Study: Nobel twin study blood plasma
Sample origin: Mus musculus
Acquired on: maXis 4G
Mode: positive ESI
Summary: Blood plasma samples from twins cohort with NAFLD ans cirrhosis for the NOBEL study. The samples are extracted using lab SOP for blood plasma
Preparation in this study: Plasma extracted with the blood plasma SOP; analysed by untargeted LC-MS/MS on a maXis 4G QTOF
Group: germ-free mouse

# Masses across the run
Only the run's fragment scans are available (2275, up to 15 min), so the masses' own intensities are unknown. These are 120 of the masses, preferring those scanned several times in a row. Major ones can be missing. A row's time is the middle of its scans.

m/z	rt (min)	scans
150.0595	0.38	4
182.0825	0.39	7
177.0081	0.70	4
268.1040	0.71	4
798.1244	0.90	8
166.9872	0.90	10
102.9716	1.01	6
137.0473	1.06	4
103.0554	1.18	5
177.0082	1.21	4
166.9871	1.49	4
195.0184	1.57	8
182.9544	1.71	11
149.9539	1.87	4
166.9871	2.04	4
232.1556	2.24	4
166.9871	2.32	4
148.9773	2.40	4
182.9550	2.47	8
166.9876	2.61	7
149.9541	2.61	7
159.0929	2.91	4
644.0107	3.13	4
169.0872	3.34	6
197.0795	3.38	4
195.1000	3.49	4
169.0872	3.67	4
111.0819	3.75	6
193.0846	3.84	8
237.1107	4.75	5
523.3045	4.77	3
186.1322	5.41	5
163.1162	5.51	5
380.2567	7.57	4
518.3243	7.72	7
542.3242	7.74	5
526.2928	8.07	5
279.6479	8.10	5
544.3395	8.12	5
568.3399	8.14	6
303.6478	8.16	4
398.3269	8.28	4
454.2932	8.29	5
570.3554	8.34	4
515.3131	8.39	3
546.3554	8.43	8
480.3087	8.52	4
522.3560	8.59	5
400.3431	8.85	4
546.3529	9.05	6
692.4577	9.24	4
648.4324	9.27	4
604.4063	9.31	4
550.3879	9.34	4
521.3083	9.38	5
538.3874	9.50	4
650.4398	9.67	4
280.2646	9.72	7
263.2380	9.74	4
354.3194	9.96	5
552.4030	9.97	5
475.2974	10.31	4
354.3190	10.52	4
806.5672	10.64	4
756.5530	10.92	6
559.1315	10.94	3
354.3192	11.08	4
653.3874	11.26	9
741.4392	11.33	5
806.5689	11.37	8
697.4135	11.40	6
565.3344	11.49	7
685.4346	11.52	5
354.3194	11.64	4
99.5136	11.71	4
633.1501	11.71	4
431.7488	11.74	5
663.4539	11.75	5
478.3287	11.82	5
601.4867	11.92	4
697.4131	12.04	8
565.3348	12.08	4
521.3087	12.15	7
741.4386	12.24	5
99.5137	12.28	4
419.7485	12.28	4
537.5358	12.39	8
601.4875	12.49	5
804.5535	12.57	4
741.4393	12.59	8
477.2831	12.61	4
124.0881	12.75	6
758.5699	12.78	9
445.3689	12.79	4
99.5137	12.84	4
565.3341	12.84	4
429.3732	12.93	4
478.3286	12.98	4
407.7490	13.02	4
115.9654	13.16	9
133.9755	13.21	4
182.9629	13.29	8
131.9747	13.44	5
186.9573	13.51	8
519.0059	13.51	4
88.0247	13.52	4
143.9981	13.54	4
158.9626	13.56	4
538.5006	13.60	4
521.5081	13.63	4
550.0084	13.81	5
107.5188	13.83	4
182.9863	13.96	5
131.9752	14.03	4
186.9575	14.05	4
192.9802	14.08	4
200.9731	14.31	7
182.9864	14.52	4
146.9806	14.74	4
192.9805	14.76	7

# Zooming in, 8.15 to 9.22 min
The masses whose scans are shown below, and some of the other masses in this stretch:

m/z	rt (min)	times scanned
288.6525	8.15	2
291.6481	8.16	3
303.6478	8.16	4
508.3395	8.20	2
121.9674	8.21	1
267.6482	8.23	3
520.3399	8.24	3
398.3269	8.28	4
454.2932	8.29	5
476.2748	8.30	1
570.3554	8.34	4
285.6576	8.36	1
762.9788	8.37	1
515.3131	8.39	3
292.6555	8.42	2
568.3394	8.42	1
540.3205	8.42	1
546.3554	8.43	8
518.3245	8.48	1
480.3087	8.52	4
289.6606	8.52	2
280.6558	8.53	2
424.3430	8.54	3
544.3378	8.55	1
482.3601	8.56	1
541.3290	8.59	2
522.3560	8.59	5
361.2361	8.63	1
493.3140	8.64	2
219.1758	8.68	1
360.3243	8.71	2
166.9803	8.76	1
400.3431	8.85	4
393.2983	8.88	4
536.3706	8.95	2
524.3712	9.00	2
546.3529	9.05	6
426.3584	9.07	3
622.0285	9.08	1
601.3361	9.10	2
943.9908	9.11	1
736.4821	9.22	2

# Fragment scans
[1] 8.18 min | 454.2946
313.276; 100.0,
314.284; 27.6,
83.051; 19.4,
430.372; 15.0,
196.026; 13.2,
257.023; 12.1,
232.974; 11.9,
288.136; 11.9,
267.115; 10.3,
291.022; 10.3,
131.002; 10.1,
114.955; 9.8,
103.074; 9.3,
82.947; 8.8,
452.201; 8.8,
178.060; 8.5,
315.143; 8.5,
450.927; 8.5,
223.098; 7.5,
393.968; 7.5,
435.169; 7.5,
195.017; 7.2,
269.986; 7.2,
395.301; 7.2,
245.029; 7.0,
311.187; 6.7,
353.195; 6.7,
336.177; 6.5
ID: Best ion formula, uncertain: C28H40NO4+.
Assigned peaks:
- 314.284 C22H36N+
- 313.276 C22H35N+•
- 288.136 C17H20O4+•

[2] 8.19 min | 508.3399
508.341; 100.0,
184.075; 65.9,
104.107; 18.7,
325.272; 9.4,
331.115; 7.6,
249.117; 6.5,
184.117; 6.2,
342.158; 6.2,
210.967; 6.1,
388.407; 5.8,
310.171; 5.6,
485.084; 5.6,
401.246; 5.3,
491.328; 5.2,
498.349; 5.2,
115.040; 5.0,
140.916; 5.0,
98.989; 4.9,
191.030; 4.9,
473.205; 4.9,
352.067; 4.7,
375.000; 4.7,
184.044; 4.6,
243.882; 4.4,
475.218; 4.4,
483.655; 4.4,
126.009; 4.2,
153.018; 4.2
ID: Tentatively the lipid LPC 17:1 (C25H50NO7P, [M+H]+).
Assigned peaks:
- 508.341 C25H51NO7P+ (precursor)
- 325.272 C20H37O3+
- 184.075 C12H10NO+
- 153.018 C7H5O4+
- 104.107 C5H14NO+

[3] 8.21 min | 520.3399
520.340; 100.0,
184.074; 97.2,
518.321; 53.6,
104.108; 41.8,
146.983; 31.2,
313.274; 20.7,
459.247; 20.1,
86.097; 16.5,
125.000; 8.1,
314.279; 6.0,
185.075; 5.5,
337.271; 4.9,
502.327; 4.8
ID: Tentatively the lipid LPC 18:2 (C26H50NO7P, [M+H]+).
Assigned peaks:
- 520.340 C26H51NO7P+ (precursor)
- 502.327 C26H49NO6P+
- 313.274 C19H37O3+
- 184.074 C5H15NO4P+
- 125.000 C2H6O4P+
- 104.108 C5H14NO+
- 86.097 C5H12N+

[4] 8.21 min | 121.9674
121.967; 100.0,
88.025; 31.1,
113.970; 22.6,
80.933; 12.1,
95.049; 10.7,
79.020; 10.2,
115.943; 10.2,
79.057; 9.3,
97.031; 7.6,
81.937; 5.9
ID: Likely inorganic or metal-containing ion. This scan alone may not settle the call.

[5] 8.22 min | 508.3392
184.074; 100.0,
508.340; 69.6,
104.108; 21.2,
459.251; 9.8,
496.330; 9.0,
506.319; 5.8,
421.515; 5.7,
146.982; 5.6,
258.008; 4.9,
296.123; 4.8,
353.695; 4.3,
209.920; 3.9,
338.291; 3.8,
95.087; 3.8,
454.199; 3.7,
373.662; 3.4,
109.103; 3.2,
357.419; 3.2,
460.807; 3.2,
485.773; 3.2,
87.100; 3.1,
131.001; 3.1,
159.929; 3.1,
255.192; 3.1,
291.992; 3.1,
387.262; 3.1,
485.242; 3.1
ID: Likely the lipid LPC 17:1 (C25H50NO7P, [M+H]+).
Assigned peaks:
- 508.340 C25H51NO7P+ (precursor)
- 184.074 C5H15NO4P+
- 104.108 C5H14NO+

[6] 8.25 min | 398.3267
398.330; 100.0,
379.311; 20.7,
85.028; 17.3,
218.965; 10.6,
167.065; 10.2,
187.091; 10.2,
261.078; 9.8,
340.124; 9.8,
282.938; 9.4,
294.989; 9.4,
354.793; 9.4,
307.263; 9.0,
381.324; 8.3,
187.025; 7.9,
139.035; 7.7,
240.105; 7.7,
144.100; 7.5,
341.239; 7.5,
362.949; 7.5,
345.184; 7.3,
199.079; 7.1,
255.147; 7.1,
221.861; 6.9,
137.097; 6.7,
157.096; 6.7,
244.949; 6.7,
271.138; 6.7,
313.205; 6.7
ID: Losses from the precursor: C3H9NO2 to 307.263. No confident formula. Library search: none.

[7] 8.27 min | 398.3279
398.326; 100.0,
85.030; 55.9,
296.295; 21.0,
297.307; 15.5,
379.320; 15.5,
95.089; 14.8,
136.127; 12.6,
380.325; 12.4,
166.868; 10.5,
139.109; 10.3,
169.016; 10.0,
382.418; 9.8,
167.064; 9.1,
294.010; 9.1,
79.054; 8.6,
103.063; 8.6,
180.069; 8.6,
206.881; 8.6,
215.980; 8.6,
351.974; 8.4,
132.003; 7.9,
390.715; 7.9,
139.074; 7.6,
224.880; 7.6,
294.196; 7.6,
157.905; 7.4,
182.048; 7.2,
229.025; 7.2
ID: Composition C23H44NO4+; not identified further. This scan alone may not settle the call.

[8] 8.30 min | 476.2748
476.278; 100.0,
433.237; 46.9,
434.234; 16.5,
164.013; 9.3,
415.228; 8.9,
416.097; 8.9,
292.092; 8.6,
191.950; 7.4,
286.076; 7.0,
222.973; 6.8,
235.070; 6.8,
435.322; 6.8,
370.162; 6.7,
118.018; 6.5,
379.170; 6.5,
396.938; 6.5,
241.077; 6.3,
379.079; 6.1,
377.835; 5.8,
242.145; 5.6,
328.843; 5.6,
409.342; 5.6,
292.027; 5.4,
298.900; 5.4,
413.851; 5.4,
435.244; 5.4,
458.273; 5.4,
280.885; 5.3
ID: C21H44NNaO7P+; most likely C21H44NO7P as [M+Na]+. No structure assigned.

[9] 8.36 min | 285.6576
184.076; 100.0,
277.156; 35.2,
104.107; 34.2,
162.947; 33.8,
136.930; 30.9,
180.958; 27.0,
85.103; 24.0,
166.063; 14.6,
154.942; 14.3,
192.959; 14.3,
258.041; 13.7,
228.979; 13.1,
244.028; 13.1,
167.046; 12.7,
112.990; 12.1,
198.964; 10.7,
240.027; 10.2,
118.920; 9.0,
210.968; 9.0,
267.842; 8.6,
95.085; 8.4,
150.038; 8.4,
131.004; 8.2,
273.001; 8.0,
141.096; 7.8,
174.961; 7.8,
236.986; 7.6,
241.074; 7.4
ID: No confident formula. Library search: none.

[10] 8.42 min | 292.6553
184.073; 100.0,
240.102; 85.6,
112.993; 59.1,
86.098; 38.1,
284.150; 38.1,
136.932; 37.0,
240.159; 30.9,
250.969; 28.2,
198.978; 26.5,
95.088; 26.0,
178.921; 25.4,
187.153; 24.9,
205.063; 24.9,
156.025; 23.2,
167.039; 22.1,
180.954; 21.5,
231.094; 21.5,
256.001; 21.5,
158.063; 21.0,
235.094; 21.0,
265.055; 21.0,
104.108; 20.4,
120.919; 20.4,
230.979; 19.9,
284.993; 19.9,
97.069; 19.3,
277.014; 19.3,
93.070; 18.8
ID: No confident formula. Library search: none.

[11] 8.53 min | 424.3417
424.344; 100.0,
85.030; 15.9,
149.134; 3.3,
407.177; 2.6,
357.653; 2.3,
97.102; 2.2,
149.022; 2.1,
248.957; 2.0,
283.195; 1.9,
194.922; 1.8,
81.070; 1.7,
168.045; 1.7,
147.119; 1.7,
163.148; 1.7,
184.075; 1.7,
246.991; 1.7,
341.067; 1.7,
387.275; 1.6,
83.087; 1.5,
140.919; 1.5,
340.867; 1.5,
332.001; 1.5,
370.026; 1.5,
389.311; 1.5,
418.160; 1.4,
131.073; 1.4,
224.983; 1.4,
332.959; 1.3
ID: Composition C25H46NO4+; not identified further. This scan alone may not settle the call.

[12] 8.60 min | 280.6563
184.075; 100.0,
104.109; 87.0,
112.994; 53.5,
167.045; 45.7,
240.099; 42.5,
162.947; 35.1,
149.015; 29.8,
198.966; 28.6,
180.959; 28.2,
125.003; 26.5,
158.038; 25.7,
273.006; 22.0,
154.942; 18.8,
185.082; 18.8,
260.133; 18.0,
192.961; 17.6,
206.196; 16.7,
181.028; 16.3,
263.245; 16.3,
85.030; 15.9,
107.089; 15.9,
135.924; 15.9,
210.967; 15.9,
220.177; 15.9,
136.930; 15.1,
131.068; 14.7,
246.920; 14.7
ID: Likely inorganic or metal-containing ion. This scan alone may not settle the call.

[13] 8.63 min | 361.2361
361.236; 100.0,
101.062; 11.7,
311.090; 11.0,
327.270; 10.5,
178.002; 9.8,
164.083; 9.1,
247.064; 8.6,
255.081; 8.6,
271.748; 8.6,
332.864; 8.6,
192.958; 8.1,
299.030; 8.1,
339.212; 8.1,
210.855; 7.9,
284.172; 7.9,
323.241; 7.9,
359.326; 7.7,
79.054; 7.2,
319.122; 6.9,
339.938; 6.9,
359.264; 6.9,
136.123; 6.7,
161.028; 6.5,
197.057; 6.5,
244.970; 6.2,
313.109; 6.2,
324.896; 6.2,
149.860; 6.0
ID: No confident formula. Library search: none.

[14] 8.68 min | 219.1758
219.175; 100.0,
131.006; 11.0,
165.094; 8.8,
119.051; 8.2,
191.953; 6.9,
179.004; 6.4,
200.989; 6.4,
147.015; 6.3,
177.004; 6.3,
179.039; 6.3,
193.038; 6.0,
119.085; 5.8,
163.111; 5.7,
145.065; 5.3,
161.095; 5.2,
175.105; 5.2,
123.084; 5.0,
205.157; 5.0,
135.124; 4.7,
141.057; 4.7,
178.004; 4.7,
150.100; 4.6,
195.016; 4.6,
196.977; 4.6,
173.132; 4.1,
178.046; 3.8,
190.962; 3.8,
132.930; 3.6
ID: Best ion formula, uncertain: C15H23O+. This scan alone may not settle the call.

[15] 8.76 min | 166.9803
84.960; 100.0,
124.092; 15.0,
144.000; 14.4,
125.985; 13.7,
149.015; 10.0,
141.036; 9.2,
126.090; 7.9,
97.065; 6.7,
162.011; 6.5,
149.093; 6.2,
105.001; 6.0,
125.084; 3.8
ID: Likely iron adduct ion: FeC6H7O2+. This scan alone may not settle the call.

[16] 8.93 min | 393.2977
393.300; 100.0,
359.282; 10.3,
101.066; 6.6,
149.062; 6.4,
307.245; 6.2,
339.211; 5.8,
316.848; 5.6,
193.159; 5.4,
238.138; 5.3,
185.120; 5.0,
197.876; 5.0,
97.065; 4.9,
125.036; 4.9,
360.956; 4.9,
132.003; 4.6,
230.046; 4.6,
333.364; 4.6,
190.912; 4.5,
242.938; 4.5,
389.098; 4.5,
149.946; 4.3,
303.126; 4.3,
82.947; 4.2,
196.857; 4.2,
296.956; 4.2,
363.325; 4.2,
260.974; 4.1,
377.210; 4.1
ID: Composition C22H42NaO4+; not identified further. This ion alone may not settle the call.

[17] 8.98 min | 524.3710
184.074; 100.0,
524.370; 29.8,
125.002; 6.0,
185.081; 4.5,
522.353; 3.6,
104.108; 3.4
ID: Level 3: LPC 18:0 | C26H54NO7P | [M+H]+.
Assigned peaks:
- 524.370 C26H55NO7P+ (precursor)
- 185.081 C9H13O4+
- 184.074 C5H15NO4P+

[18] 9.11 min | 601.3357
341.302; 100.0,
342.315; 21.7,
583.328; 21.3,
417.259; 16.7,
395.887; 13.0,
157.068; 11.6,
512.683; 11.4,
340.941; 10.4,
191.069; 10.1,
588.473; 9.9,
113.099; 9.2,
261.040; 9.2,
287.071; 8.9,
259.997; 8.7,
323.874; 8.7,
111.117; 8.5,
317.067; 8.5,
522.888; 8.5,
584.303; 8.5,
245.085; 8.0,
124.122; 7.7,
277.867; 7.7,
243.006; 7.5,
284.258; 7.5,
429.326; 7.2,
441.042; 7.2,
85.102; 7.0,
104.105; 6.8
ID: Best ion formula, uncertain: C27H54O12P+.

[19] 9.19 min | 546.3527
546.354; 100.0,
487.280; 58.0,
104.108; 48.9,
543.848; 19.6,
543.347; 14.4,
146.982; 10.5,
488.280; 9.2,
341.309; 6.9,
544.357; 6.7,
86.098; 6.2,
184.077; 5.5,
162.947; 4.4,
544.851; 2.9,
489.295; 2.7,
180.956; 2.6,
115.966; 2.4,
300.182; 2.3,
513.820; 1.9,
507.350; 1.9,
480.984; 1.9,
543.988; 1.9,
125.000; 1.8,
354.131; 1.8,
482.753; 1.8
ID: This mass peaks at the same time as that of scan 17, and the two masses fit one molecule, C26H54NO7P, as [M+H]+ there and [M+Na]+ here. Tentatively the lipid LPC 18:0 (C26H54NO7P, [M+Na]+).

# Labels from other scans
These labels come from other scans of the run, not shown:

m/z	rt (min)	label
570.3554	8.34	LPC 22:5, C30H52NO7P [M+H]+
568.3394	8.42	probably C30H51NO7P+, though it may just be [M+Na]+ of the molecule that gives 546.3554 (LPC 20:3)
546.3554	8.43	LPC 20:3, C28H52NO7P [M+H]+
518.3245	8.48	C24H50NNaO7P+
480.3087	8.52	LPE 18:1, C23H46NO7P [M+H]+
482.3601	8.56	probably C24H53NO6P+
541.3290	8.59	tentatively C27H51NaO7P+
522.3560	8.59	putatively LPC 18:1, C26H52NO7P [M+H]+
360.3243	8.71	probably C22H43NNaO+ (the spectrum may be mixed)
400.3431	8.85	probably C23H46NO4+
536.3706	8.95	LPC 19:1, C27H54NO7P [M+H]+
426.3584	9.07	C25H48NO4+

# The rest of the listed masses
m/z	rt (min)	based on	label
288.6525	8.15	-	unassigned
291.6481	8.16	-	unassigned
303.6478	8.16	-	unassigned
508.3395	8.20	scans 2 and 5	likely LPC 17:1, C25H50NO7P [M+H]+
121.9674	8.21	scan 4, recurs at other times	probably an inorganic or metal-containing ion (perhaps background, or a peak's tail)
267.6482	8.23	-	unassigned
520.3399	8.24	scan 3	tentatively LPC 18:2, C26H50NO7P [M+H]+
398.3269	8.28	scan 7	probably C23H44NO4+
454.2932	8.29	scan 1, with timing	tentatively C28H40NO4+, though it may just be [M+H]+ of the molecule that gives 476.2748 (C21H44NO7P)
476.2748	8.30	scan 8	probably C21H44NO7P [M+Na]+
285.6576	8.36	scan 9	unassigned
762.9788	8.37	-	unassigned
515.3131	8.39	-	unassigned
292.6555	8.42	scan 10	unassigned
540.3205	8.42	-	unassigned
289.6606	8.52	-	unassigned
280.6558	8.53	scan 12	probably an inorganic or metal-containing ion
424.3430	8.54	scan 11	probably C25H46NO4+
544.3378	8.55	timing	probably [M+Na]+ of the molecule that gives 522.3560 (putatively LPC 18:1)
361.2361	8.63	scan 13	unassigned
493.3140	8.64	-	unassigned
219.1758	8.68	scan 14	tentatively C15H23O+
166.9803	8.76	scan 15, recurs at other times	probably an iron adduct ion (perhaps background, or a peak's tail)
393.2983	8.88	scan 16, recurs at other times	probably C22H42NaO4+ (perhaps background, or a peak's tail)
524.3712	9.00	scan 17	LPC 18:0, C26H54NO7P [M+H]+
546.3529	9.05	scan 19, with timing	probably [M+Na]+ of the molecule that gives 524.3712 (LPC 18:0)
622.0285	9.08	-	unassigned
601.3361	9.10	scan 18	tentatively C27H54O12P+
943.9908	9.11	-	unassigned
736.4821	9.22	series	probably an ethoxylated polymer, one of a series 44.026 Da apart in neutral mass

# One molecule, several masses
- At 8.59 min, 2 masses probably come from one molecule, putatively LPC 18:1 (C26H52NO7P): 522.3560 [M+H]+ and 544.3378 [M+Na]+.
- At 9.00 min, 2 masses probably come from one molecule, LPC 18:0 (C26H54NO7P): 524.3712 [M+H]+ and 546.3529 [M+Na]+.